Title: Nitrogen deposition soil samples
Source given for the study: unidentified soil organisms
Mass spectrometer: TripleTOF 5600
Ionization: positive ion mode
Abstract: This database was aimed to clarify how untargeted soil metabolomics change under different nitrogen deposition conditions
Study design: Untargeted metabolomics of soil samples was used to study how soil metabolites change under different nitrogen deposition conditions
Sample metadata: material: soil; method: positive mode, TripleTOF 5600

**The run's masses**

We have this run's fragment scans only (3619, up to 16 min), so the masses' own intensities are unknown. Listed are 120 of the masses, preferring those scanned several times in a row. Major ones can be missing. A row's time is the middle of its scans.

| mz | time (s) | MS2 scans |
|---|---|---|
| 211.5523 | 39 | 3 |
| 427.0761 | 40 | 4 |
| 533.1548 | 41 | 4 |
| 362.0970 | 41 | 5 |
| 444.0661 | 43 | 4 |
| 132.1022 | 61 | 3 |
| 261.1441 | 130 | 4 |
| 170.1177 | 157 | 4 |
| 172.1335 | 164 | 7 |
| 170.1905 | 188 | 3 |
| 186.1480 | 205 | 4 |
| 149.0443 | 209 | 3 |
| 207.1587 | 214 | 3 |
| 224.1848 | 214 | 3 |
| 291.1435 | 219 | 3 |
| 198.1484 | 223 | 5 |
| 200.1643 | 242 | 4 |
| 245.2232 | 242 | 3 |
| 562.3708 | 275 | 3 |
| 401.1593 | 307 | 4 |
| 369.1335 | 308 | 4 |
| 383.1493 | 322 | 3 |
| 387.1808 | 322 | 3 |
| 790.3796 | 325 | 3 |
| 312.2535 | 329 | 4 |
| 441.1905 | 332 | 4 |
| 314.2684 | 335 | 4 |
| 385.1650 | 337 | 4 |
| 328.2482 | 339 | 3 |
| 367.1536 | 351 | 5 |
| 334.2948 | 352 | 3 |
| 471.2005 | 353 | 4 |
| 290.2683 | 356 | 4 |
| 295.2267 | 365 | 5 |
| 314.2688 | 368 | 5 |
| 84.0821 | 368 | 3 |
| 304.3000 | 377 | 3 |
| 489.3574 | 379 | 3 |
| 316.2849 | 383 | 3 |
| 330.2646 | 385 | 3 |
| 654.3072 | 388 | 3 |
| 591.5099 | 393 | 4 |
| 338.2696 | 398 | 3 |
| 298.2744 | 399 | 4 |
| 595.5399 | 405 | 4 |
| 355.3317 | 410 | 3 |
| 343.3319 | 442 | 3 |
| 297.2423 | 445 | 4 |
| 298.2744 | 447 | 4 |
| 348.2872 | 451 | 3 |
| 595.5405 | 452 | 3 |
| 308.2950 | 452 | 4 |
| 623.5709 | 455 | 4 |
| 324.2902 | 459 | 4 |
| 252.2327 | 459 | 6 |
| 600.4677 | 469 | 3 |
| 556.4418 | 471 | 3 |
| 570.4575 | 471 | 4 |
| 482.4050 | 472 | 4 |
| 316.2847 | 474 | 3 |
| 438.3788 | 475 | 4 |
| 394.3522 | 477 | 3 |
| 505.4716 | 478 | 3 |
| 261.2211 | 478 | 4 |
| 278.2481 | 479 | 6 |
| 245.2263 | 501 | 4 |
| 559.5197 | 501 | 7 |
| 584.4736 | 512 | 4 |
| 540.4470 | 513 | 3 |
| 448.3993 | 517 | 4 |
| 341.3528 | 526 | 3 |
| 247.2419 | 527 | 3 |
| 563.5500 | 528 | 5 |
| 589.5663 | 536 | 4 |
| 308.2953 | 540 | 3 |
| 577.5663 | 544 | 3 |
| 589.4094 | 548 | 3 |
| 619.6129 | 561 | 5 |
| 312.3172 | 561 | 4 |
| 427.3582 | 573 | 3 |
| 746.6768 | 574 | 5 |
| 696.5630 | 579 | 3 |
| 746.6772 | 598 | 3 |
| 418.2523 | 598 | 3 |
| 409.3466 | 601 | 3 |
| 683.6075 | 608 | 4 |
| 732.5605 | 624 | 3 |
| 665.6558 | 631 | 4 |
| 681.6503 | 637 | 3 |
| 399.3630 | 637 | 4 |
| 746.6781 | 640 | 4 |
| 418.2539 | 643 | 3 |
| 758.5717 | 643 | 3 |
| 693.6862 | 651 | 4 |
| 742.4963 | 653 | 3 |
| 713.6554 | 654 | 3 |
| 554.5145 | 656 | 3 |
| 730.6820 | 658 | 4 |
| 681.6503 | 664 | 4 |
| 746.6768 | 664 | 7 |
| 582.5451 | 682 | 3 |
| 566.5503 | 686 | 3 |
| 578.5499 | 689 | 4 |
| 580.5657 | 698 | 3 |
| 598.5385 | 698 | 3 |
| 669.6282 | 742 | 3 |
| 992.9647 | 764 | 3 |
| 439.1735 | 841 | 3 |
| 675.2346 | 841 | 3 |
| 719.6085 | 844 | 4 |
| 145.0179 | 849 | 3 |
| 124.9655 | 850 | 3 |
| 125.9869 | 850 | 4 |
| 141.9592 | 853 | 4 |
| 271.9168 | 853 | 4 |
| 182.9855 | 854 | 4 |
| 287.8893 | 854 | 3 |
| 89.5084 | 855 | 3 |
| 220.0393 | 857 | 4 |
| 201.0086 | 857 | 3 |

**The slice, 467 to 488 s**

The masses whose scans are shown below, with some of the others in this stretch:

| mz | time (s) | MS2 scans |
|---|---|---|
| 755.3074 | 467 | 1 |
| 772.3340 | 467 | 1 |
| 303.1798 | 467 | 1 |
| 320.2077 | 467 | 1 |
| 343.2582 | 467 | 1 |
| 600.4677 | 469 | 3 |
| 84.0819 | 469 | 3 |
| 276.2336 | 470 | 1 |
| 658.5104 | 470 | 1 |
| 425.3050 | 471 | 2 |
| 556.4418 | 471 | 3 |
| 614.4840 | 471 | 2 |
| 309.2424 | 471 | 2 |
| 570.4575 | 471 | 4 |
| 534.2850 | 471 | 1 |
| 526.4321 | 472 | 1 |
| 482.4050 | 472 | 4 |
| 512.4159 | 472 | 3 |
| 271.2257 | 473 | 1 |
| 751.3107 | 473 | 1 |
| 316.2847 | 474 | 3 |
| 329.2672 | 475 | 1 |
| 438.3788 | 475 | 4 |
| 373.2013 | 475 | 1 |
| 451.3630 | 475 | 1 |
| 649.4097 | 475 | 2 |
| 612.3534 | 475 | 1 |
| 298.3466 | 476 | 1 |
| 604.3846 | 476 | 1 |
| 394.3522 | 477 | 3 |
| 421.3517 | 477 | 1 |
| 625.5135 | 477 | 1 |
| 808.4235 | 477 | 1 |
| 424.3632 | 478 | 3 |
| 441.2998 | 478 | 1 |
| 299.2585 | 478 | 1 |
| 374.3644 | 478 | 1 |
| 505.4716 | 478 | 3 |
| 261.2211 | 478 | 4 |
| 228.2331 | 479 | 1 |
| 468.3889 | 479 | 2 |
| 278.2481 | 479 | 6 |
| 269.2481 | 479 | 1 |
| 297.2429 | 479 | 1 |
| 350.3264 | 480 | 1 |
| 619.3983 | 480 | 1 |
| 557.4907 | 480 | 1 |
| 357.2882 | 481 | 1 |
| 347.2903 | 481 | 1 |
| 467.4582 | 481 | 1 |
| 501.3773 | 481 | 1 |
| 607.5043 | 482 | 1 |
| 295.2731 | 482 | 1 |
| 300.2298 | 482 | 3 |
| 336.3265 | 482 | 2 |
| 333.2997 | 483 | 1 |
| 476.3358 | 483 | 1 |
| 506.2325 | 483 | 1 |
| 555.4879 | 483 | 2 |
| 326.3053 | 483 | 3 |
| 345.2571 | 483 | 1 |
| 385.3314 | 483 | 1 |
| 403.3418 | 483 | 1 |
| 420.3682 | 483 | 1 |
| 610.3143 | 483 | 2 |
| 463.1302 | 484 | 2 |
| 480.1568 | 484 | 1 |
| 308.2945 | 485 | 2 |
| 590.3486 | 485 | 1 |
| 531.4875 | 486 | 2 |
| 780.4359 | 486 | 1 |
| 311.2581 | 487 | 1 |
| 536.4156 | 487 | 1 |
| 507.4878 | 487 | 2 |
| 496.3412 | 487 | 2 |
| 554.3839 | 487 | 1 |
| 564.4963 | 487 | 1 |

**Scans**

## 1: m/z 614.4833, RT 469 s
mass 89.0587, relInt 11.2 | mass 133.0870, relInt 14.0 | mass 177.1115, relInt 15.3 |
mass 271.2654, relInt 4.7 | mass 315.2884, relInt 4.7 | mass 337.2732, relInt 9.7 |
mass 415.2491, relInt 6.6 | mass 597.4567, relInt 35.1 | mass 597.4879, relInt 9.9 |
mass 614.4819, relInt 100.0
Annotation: Ion C31H68NO10+, likely [M+NH4]+ of C31H64O10; structure open.
Fragment ions: 133.0870 = C6H13O3+ | 177.1115 = C8H17O4+ | 271.2654 = C17H35O2+ | 315.2884 = C19H39O3+ | 337.2732 = C21H37O3+ | 597.4567 = C31H65O10+ (loss of NH3) | 614.4819 = C31H68NO10+ (precursor)
Chance of each structure for C31H64O10 [M+NH4]+: CCCCCCCCCCCCCOCCOCCOCCOCCOCCOCCOCCOCCOCCO: 0.27 | CC(C)CCCCCCCCCCOCCOCCOCCOCCOCCOCCOCCOCCOCCO: 0.08 | not listed: 0.65

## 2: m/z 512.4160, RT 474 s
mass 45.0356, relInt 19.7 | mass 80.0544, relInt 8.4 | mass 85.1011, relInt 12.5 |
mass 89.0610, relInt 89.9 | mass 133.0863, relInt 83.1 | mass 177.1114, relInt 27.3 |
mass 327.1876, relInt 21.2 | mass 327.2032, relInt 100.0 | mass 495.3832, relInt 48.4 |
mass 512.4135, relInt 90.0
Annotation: Ion C26H58NO8+, likely [M+NH4]+ of C26H54O8; structure open.
Fragment ions: 85.1011 = C6H13+ | 133.0863 = C6H13O3+ | 177.1114 = C8H17O4+ | 327.2032 = C14H31O8+ | 512.4135 = C26H58NO8+ (precursor)

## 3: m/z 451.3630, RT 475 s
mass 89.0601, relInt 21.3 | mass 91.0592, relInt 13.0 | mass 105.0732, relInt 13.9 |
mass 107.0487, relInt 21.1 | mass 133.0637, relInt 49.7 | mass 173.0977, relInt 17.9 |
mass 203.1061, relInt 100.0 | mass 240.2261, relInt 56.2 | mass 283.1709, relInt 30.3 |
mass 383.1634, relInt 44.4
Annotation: The ion is C24H51O7+. This ion alone may not settle the call.

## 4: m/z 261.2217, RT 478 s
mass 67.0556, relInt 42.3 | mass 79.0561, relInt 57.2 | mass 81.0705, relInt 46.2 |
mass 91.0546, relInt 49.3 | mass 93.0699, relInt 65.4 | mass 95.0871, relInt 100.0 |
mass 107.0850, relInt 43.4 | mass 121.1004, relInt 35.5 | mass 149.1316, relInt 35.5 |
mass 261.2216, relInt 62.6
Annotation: The ion is C18H29O+. This scan alone may not settle the call.

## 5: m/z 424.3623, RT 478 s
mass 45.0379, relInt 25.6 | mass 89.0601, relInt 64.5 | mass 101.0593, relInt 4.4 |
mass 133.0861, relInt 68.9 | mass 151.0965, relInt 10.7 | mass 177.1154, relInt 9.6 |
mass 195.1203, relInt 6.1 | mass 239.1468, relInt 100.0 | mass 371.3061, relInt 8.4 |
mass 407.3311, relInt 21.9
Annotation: Ion formula probably C22H50NO6+. This scan alone may not settle the call.

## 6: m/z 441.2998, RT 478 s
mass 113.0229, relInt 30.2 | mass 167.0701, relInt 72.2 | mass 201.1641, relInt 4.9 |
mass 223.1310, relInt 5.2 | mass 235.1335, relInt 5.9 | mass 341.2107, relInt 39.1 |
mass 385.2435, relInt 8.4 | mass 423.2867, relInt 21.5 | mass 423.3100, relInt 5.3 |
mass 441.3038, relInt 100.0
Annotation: Tentatively C=C1CCC2C3(C)CC(C=C(C)C)OC3CCC2(C)C1Cc1c(OC)oc(C)c(C)c1=O or a related isomer (C28H40O4, [M+H]+).
Fragment ions: 113.0229 = C5H5O3+ | 167.0701 = C9H11O3+ | 201.1641 = C15H21+ | 235.1335 = C14H19O3+ | 341.2107 = C22H29O3+ | 441.3038 = C28H41O4+ (precursor)
Chance of each structure: C=C1CCC2C3(C)CC(C=C(C)C)OC3CCC2(C)C1Cc1c(OC)oc(C)c(C)c1=O as [M+H]+: 0.34 | C=C1CCC2C(C)(CC(O)C=C(C)C)C(O)CCC2(C)C1Cc1c(OC)oc(C)c(C)c1=O as [M+H-H2O]+: 0.12 | C=C1CCC2C3(C)CC(C=C(C)C)OC3CCC2(C)C1Cc1c(OC)c(C)c(C)oc1=O as [M+H]+: 0.06 | C=C(C)CC1CC2C(CCC3(C)C(Cc4c(OC)oc(C)c(C)c4=O)C(=C)CCC23C)O1 as [M+H]+: 0.04 | not listed: 0.44

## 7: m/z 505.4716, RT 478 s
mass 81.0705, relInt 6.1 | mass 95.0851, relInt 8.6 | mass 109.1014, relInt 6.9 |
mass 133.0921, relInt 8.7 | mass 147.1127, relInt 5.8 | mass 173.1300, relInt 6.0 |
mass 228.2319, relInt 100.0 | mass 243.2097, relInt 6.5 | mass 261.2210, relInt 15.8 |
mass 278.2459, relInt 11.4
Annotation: Ion formula probably C32H61N2O2+.
Fragment ions: 81.0705 = C6H9+ | 95.0851 = C7H11+ | 109.1014 = C8H13+ | 147.1127 = C6H15N2O2+ | 228.2319 = C14H30NO+ | 243.2097 = C18H27+ | 261.2210 = C18H29O+
Chance of each structure for C32H57NO2 [M+NH4]+: CCC=CCC=CCC=CCCCCCCCC(=O)NC(=O)CCCCCCCCCCCCC (in silico): 0.20 | not listed: 0.80

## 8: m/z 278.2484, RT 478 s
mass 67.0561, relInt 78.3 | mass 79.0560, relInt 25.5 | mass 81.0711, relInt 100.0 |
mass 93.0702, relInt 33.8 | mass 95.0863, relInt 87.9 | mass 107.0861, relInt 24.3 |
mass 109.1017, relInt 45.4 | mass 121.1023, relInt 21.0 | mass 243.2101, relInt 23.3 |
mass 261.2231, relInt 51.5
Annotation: The ion is C18H32NO+.
Fragment ions: 93.0702 = C7H9+ | 95.0863 = C7H11+ | 107.0861 = C8H11+ | 109.1017 = C8H13+ | 121.1023 = C9H13+ | 243.2101 = C18H27+ (loss of H2O + NH3) | 261.2231 = C18H29O+ (loss of NH3)

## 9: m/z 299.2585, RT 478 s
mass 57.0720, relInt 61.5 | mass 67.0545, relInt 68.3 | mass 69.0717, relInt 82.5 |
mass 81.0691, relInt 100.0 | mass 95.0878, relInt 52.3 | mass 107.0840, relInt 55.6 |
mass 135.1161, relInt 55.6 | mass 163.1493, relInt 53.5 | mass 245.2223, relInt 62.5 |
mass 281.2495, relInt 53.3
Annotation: The ion is C18H35O3+. This scan alone may not settle the call.

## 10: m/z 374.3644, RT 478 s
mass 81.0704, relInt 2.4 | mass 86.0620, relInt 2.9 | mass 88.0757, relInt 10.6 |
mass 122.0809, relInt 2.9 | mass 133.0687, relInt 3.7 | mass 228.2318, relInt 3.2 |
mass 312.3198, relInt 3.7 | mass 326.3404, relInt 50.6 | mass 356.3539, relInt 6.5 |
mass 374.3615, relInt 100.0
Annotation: Tentatively N,N-bis(2-hydroxyethyl)octadecan-1-amine oxide, CCCCCCCCCCCCCCCCCC[N+]([O-])(CCO)CCO or a related isomer (C22H47NO3, [M+H]+).
Fragment ions: 81.0704 = C6H9+ | 88.0757 = C4H10NO+ | 122.0809 = C4H12NO3+ | 228.2318 = C14H30NO+ | 326.3404 = C21H44NO+ (loss of CH4O2) | 356.3539 = C22H46NO2+ (loss of H2O) | 374.3615 = C22H48NO3+ (precursor)

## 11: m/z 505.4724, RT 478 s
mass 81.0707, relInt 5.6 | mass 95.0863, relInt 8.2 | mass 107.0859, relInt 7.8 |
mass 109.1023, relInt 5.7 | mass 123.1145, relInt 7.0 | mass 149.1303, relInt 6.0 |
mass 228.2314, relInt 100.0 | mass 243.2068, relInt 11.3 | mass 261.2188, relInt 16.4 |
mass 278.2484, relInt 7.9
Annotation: Ion formula probably C32H61N2O2+.
Fragment ions: 81.0707 = C6H9+ | 95.0863 = C7H11+ | 107.0859 = C8H11+ | 109.1023 = C8H13+ | 228.2314 = C14H30NO+ | 243.2068 = C13H27N2O2+ | 278.2484 = C18H32NO+
Chance of each structure for C32H57NO2 [M+NH4]+: CCC=CCC=CCC=CCCCCCCCC(=O)NC(=O)CCCCCCCCCCCCC (in silico): 0.20 | not listed: 0.80

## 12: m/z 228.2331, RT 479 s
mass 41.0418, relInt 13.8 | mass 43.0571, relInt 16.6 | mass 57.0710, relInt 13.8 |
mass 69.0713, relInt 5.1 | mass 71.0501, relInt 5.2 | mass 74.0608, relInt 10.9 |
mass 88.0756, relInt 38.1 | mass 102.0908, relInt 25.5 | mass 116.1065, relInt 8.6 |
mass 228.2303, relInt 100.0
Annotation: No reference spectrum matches. No formula scored well. Low-mass fragments fit 88.0756 C4H10NO+, 74.0608 C3H8NO+, 71.0501 C4H7O+, 57.0710 C4H9+.

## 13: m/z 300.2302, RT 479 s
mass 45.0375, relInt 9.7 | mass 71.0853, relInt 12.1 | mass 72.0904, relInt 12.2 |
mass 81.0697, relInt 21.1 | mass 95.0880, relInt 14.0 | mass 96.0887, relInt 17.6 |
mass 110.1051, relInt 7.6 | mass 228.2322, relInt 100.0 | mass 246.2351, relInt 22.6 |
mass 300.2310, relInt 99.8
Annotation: Tentatively the lipid FA 18:3 amide (C18H31NO, [M+Na]+). This ion alone may not settle the call.
Fragment ions: 71.0853 = C5H11+ | 81.0697 = C6H9+ | 228.2322 = C14H30NO+ (loss of C4HNa) | 246.2351 = C18H30+• | 300.2310 = C18H31NNaO+ (precursor)

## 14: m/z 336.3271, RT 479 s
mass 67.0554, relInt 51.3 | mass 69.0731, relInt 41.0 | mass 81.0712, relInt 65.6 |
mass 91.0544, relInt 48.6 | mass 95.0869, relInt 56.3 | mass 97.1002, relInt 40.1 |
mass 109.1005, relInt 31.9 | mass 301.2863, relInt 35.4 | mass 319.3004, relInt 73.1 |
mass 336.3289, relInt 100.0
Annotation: Ion formula probably C22H42NO+. This scan alone may not settle the call.

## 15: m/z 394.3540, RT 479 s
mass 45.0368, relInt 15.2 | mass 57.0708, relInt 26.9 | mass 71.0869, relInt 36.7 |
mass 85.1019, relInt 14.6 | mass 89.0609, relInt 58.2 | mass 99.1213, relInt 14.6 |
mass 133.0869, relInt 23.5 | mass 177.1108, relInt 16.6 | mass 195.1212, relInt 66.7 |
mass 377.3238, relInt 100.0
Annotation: Ion formula probably C21H48NO5+. This scan alone may not settle the call.

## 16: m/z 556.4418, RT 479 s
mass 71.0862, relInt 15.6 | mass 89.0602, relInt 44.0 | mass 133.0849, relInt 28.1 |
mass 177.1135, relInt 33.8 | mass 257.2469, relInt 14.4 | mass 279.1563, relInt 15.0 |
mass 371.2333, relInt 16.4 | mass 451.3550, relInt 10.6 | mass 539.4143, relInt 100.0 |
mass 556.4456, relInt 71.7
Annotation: Ion C28H62NO9+, likely [M+NH4]+ of C28H58O9; structure open.
Fragment ions: 71.0862 = C5H11+ | 89.0602 = C4H9O2+ | 177.1135 = C8H17O4+ | 257.2469 = C16H33O2+ | 539.4143 = C28H59O9+ (loss of NH3) | 556.4456 = C28H62NO9+ (precursor)
Chance of each structure for C28H58O9 [M+NH4]+: Octaethylene glycol monododecyl ether, CCCCCCCCCCCCOCCOCCOCCOCCOCCOCCOCCOCCO: 0.49 | CCCCCCOCCOCCOCCOCCOCCOCCOCCOCCOCCCCCC: 0.04 | not listed: 0.47

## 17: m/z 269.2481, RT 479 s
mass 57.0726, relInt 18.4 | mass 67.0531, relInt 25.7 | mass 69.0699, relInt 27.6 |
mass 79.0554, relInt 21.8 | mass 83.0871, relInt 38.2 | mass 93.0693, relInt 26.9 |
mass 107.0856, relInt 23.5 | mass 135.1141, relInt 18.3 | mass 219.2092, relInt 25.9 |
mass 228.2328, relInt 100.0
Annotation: Ion formula probably C17H33O2+. This ion alone may not settle the call. Much of the strong signal is not assigned to this ion.

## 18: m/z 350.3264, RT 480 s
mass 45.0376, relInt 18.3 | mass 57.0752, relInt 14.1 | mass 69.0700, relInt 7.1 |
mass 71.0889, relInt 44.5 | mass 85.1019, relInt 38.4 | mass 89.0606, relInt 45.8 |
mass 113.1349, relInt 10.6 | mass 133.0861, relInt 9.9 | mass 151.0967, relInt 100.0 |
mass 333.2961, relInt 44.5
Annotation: Tentatively 2-[2-(2-tridecoxyethoxy)ethoxy]ethanol, CCCCCCCCCCCCCOCCOCCOCCO or a related isomer (C19H40O4, [M+NH4]+).
Fragment ions: 69.0700 = C5H9+ | 85.1019 = C6H13+ | 151.0967 = C6H15O4+

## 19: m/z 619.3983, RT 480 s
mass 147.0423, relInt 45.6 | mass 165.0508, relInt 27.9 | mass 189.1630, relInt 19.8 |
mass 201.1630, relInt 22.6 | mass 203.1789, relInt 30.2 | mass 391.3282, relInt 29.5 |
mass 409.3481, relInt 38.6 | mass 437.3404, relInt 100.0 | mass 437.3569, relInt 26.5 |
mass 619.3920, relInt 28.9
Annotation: Tentatively 3-O-cis-Coumaroylmaslinic acid, CC1(C)CCC2(C(=O)O)CCC3(C)C(=CCC4C5(C)CC(O)C(OC(=O)C=Cc6ccc(O)cc6)C(C)(C)C5CCC43C)C2C1 or a related isomer (C39H54O6, [M+H]+).
Fragment ions: 189.1630 = C14H21+ | 201.1630 = C15H21+ | 203.1789 = C15H23+ | 409.3481 = C29H45O+ | 437.3404 = C30H45O2+
Chance of each structure for C39H54O6 [M+H]+: 3-O-cis-Coumaroylmaslinic acid, CC1(C)CCC2(C(=O)O)CCC3(C)C(=CCC4C5(C)CC(O)C(OC(=O)C=Cc6ccc(O)cc6)C(C)(C)C5CCC43C)C2C1: 0.16 | CC1CCC2(C(=O)O)CCC3(C)C(=CCC4C5(C)CC(O)C(OC(=O)C=Cc6ccc(O)cc6)C(C)(C)C5CCC43C)C2C1C: 0.09 | not listed: 0.75

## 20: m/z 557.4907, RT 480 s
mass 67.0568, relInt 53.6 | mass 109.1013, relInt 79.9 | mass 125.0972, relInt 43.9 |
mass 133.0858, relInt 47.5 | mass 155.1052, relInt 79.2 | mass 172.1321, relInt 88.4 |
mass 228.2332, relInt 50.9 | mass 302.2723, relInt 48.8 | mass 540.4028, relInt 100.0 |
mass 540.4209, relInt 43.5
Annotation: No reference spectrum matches. No formula scored well. Low-mass fragments fit 125.0972 C8H13O+, 109.1013 C8H13+.

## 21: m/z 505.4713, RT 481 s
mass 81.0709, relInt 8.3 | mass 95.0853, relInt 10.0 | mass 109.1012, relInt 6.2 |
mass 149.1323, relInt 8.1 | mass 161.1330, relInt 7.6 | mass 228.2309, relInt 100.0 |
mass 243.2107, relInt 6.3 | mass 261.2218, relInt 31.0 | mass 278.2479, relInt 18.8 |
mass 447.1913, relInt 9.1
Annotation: Ion formula probably C32H61N2O2+.

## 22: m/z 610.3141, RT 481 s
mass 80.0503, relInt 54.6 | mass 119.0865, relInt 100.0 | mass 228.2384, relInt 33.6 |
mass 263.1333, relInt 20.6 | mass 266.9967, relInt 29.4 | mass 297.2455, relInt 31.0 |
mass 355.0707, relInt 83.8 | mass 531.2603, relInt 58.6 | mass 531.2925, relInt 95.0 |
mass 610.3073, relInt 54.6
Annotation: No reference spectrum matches. No formula scored well. Low-mass fragments fit 119.0865 C9H11+, 80.0503 C5H6N+.

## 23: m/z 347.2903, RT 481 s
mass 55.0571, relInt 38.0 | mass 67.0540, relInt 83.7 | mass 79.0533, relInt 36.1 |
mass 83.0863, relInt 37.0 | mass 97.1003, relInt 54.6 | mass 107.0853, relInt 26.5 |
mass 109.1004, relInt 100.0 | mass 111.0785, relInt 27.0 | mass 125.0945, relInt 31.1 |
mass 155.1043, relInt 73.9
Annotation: Ion formula probably C18H39N2O4+.
Fragment ions: 67.0540 = C5H7+ | 79.0533 = C6H7+ | 83.0863 = C6H11+ | 97.1003 = C7H13+ | 107.0853 = C8H11+ | 109.1004 = C8H13+

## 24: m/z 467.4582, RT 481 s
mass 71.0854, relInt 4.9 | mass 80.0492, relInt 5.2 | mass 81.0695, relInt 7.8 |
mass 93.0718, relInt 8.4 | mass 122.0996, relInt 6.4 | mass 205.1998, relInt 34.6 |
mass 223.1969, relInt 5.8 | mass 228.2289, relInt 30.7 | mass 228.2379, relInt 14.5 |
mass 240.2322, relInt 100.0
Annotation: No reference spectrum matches. No formula scored well. Low-mass fragments fit 81.0695 C6H9+, 80.0492 C5H6N+.

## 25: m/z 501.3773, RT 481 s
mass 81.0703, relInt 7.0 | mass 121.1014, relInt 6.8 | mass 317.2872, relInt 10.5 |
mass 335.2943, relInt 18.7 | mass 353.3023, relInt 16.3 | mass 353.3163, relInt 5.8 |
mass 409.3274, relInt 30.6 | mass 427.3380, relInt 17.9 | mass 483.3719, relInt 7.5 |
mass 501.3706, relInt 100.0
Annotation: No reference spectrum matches. No formula scored well. Low-mass fragments fit 121.1014 C9H13+, 81.0703 C6H9+.

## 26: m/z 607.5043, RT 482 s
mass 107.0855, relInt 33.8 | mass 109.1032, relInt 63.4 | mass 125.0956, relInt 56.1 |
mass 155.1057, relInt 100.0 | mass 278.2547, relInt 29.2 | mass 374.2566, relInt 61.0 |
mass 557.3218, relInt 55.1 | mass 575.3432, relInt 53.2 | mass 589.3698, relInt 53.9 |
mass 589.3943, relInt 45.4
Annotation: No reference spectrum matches. No formula scored well. Low-mass fragments fit 107.0855 C8H11+.

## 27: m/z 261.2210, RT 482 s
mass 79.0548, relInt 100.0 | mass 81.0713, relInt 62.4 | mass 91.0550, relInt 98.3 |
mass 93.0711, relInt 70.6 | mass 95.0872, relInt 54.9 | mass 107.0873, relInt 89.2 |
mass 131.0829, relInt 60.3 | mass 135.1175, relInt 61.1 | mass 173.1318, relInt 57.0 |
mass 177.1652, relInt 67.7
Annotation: The ion is C18H29O+. This scan alone may not settle the call.

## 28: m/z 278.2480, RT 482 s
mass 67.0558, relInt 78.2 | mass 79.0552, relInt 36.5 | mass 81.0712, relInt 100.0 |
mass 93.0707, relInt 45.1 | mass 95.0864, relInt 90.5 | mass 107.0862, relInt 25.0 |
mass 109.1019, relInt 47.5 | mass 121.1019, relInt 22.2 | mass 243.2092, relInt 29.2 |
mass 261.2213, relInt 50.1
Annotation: Comes out with scan 13, and the two masses fit one molecule, C18H31NO, as [M+Na]+ there and [M+H]+ here. So this ion is probably C18H32NO+.
Fragment ions: 79.0552 = C6H7+ | 93.0707 = C7H9+ | 95.0864 = C7H11+ | 107.0862 = C8H11+ | 109.1019 = C8H13+ | 121.1019 = C9H13+ | 261.2213 = C18H29O+ (loss of NH3)

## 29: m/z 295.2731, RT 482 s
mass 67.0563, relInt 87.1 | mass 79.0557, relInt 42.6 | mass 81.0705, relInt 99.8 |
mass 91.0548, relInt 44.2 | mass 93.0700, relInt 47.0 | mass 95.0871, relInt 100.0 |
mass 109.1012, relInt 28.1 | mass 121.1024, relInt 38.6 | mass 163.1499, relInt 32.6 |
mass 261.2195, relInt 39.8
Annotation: Elutes with scan 13, and together they fit one molecule, C18H31NO, as [M+Na]+ there and [M+NH4]+ here. Going by this scan only: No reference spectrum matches. No formula scored well. Low-mass fragments fit 109.1012 C8H13+, 93.0700 C7H9+, 91.0548 C7H7+, 81.0705 C6H9+. Often a marker: 91.0548 (benzyl or tropylium); isomers are possible.

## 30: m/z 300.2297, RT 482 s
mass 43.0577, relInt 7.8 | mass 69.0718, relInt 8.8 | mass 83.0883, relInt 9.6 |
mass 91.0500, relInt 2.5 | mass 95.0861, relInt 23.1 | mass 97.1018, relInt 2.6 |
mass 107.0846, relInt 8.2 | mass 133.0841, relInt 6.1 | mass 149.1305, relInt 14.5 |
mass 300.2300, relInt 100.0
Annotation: The ion is C18H31NNaO+. This ion alone may not settle the call.

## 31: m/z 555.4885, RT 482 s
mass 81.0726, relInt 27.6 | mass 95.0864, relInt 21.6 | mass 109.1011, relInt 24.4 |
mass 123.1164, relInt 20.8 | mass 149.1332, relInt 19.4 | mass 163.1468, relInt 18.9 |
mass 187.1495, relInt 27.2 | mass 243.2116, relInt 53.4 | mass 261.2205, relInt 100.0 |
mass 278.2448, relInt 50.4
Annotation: Elutes with scan 13, and together they fit one molecule, C18H31NO, as [M+Na]+ there and [2M+H]+ here. That would make the ion C36H63N2O2+.
Fragment ions: 95.0864 = C7H11+ | 109.1011 = C8H13+ | 123.1164 = C9H15+ | 149.1332 = C11H17+ | 187.1495 = C14H19+ | 243.2116 = C18H27+ | 261.2205 = C18H29O+

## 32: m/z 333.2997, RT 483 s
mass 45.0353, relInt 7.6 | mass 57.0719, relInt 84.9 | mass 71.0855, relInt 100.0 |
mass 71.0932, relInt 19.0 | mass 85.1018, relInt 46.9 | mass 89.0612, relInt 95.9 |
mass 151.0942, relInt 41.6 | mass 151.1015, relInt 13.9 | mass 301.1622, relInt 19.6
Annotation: Appears at about the same time as scan 18, and the two masses fit one molecule, C19H40O4, as [M+NH4]+ there and [M+H]+ here. So this ion is probably C19H41O4+.

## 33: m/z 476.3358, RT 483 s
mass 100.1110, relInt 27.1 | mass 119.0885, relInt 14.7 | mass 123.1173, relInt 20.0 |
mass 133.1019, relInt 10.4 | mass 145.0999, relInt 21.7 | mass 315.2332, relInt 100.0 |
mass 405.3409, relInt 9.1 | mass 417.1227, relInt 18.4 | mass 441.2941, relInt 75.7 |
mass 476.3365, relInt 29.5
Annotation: Ion formula probably C28H46NO5+. This scan alone may not settle the call.

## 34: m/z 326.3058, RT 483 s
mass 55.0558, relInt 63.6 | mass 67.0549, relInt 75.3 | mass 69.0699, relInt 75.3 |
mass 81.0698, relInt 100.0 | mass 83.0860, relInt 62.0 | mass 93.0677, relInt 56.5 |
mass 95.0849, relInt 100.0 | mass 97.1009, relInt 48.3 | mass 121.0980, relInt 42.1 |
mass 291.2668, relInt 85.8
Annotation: The ion is C20H40NO2+.

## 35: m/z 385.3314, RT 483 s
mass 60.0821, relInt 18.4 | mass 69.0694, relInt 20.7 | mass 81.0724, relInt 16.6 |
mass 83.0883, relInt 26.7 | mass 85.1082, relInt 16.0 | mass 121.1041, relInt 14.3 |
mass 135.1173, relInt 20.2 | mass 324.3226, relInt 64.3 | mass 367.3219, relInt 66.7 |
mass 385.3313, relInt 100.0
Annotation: Ion C23H45O4+, likely [M+H]+ of C23H44O4; structure open.

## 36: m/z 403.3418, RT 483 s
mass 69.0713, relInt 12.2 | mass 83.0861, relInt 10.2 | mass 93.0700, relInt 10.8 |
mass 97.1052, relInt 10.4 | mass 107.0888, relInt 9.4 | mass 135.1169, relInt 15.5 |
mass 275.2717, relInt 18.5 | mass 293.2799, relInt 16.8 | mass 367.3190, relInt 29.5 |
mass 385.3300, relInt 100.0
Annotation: Ion formula probably C23H47O5+. This scan alone may not settle the call.
Fragment ions: 83.0861 = C6H11+ | 93.0700 = C7H9+ | 135.1169 = C10H15+ | 367.3190 = C23H43O3+ (loss of 2 H2O) | 385.3300 = C23H45O4+ (loss of H2O)

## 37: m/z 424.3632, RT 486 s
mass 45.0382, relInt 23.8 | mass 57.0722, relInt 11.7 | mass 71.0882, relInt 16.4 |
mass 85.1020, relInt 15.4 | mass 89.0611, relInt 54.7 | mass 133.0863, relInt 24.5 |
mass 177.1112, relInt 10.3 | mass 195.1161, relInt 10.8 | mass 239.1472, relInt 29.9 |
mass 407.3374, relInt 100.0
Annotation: [M+NH4]+ of C22H46O6; probably Laureth-5, CCCCCCCCCCCCOCCOCCOCCOCCOCCO or a near isomer. This scan alone may not settle the call.
Fragment ions: 85.1020 = C6H13+ | 407.3374 = C22H47O6+ (loss of NH3)
Chance of each structure for C22H46O6 [M+NH4]+: Laureth-5, CCCCCCCCCCCCOCCOCCOCCOCCOCCO: 0.44 | CCCCCCCCCCC(C)OCCOCCOCCOCCOCCO: 0.15 | CCCCCCCCCC(CC)OCCOCCOCCOCCOCCO: 0.08 | CCCCCCCC(CCCC)OCCOCCOCCOCCOCCO: 0.04 | not listed: 0.29

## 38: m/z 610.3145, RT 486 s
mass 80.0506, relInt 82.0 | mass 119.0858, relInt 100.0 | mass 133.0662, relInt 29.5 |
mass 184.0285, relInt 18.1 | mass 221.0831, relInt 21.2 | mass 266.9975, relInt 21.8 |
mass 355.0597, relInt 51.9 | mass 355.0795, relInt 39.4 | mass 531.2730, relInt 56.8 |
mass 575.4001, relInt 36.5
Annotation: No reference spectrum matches. No formula scored well. Low-mass fragments fit 119.0858 C9H11+, 80.0506 C5H6N+.

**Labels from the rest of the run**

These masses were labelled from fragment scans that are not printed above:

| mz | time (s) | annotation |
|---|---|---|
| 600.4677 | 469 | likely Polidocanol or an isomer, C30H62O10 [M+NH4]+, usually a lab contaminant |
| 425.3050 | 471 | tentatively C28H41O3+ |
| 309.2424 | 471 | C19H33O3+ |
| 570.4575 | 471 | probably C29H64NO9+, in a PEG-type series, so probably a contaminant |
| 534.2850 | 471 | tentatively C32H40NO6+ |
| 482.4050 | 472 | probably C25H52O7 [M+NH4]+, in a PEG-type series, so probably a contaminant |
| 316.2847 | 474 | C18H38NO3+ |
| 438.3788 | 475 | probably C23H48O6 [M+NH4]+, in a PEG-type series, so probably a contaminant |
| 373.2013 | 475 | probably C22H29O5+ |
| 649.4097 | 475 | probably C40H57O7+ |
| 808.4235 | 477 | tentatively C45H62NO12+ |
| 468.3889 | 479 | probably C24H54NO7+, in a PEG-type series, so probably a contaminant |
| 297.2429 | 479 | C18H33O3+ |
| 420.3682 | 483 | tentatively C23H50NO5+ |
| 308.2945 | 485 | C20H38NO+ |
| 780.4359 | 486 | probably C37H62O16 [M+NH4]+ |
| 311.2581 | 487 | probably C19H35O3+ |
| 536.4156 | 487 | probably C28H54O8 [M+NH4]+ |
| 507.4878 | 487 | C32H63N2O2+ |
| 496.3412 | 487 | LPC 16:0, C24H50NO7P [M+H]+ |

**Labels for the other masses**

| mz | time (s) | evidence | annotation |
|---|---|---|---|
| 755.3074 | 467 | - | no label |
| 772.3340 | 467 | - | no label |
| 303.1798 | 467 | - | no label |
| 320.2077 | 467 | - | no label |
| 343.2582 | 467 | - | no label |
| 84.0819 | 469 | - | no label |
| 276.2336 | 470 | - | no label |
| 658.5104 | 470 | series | likely an ethoxylated polymer, in a series with steps of C2H4O |
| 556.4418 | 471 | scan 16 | probably C28H58O9 [M+NH4]+, in a PEG-type series, so probably a contaminant |
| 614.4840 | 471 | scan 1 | probably C31H64O10 [M+NH4]+, in a PEG-type series, so probably a contaminant |
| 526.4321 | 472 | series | likely an ethoxylated polymer, in a series with steps of C2H4O |
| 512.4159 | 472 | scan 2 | probably C26H54O8 [M+NH4]+, in a PEG-type series, so probably a contaminant |
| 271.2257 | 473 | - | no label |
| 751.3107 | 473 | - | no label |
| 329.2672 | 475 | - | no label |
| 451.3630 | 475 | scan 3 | probably C24H51O7+ |
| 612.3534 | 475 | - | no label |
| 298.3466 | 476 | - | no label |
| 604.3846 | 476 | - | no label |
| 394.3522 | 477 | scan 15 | tentatively C21H48NO5+, in a PEG-type series, so probably a contaminant |
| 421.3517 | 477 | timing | probably [M+H]+ of the molecule that gives 438.3788 (C23H48O6), in a PEG-type series, so probably a contaminant |
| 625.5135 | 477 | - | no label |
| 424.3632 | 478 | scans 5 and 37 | likely Laureth-5 or an isomer, C22H46O6 [M+NH4]+, usually a lab contaminant |
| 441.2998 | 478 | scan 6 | tentatively C=C1CCC2C3(C)CC(C=C(C)C)OC3CCC2(C)C1Cc1c(OC)oc(C)c(C)c1=O or an isomer, C28H40O4 [M+H]+ |
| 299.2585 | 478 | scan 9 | probably C18H35O3+ |
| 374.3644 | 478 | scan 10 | tentatively N,N-bis(2-hydroxyethyl)octadecan-1-amine oxide or an isomer, C22H47NO3 [M+H]+, usually a lab contaminant |
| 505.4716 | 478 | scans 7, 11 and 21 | tentatively C32H61N2O2+ |
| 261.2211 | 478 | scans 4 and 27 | probably C18H29O+ |
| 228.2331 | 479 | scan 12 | no label |
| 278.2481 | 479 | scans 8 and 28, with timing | probably [M+H]+ of the molecule that gives 300.2298 (tentatively FA 18:3 amide) |
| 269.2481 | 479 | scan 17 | tentatively C17H33O2+ (the spectrum may be mixed) |
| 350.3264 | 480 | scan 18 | tentatively 2-[2-(2-tridecoxyethoxy)ethoxy]ethanol or an isomer, C19H40O4 [M+NH4]+, usually a lab contaminant |
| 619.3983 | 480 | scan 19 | tentatively 3-O-cis-Coumaroylmaslinic acid or an isomer, C39H54O6 [M+H]+ |
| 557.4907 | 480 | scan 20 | no label |
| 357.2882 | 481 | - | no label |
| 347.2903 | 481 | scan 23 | tentatively C18H39N2O4+ |
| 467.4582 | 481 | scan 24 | no label |
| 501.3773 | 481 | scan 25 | no label |
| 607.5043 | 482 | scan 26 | no label |
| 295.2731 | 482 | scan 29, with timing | probably [M+NH4]+ of the molecule that gives 300.2298 (tentatively FA 18:3 amide) |
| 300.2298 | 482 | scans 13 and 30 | tentatively FA 18:3 amide, C18H31NO [M+Na]+ |
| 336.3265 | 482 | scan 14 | tentatively C22H42NO+ |
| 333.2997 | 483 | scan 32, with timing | probably [M+H]+ of the molecule that gives 350.3264 (tentatively 2-[2-(2-tridecoxyethoxy)ethoxy]ethanol or an isomer), usually a lab contaminant |
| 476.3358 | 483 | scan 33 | tentatively C28H46NO5+ |
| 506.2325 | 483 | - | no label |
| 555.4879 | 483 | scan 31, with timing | probably [2M+H]+ of the molecule that gives 300.2298 (tentatively FA 18:3 amide) |
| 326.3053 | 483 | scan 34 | probably C20H40NO2+ |
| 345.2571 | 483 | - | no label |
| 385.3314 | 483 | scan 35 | probably C23H44O4 [M+H]+ |
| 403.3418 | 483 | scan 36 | tentatively C23H47O5+ |
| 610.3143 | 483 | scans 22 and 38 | no label |
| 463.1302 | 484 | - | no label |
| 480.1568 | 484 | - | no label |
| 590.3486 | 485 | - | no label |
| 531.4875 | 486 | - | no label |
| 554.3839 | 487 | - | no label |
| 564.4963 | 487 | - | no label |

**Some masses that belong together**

- At 475 s, 2 masses probably come from one molecule, C23H48O6, in a PEG-type series, so probably a contaminant: 438.3788 [M+NH4]+ and 421.3517 [M+H]+.
- At 480 s, 2 masses probably come from one molecule, tentatively 2-[2-(2-tridecoxyethoxy)ethoxy]ethanol or an isomer (C19H40O4), usually a lab contaminant: 350.3264 [M+NH4]+ and 333.2997 [M+H]+.
- At 482 s, 4 masses probably come from one molecule, tentatively FA 18:3 amide (C18H31NO): 300.2298 [M+Na]+, 278.2481 [M+H]+, 295.2731 [M+NH4]+ and 555.4879 [2M+H]+.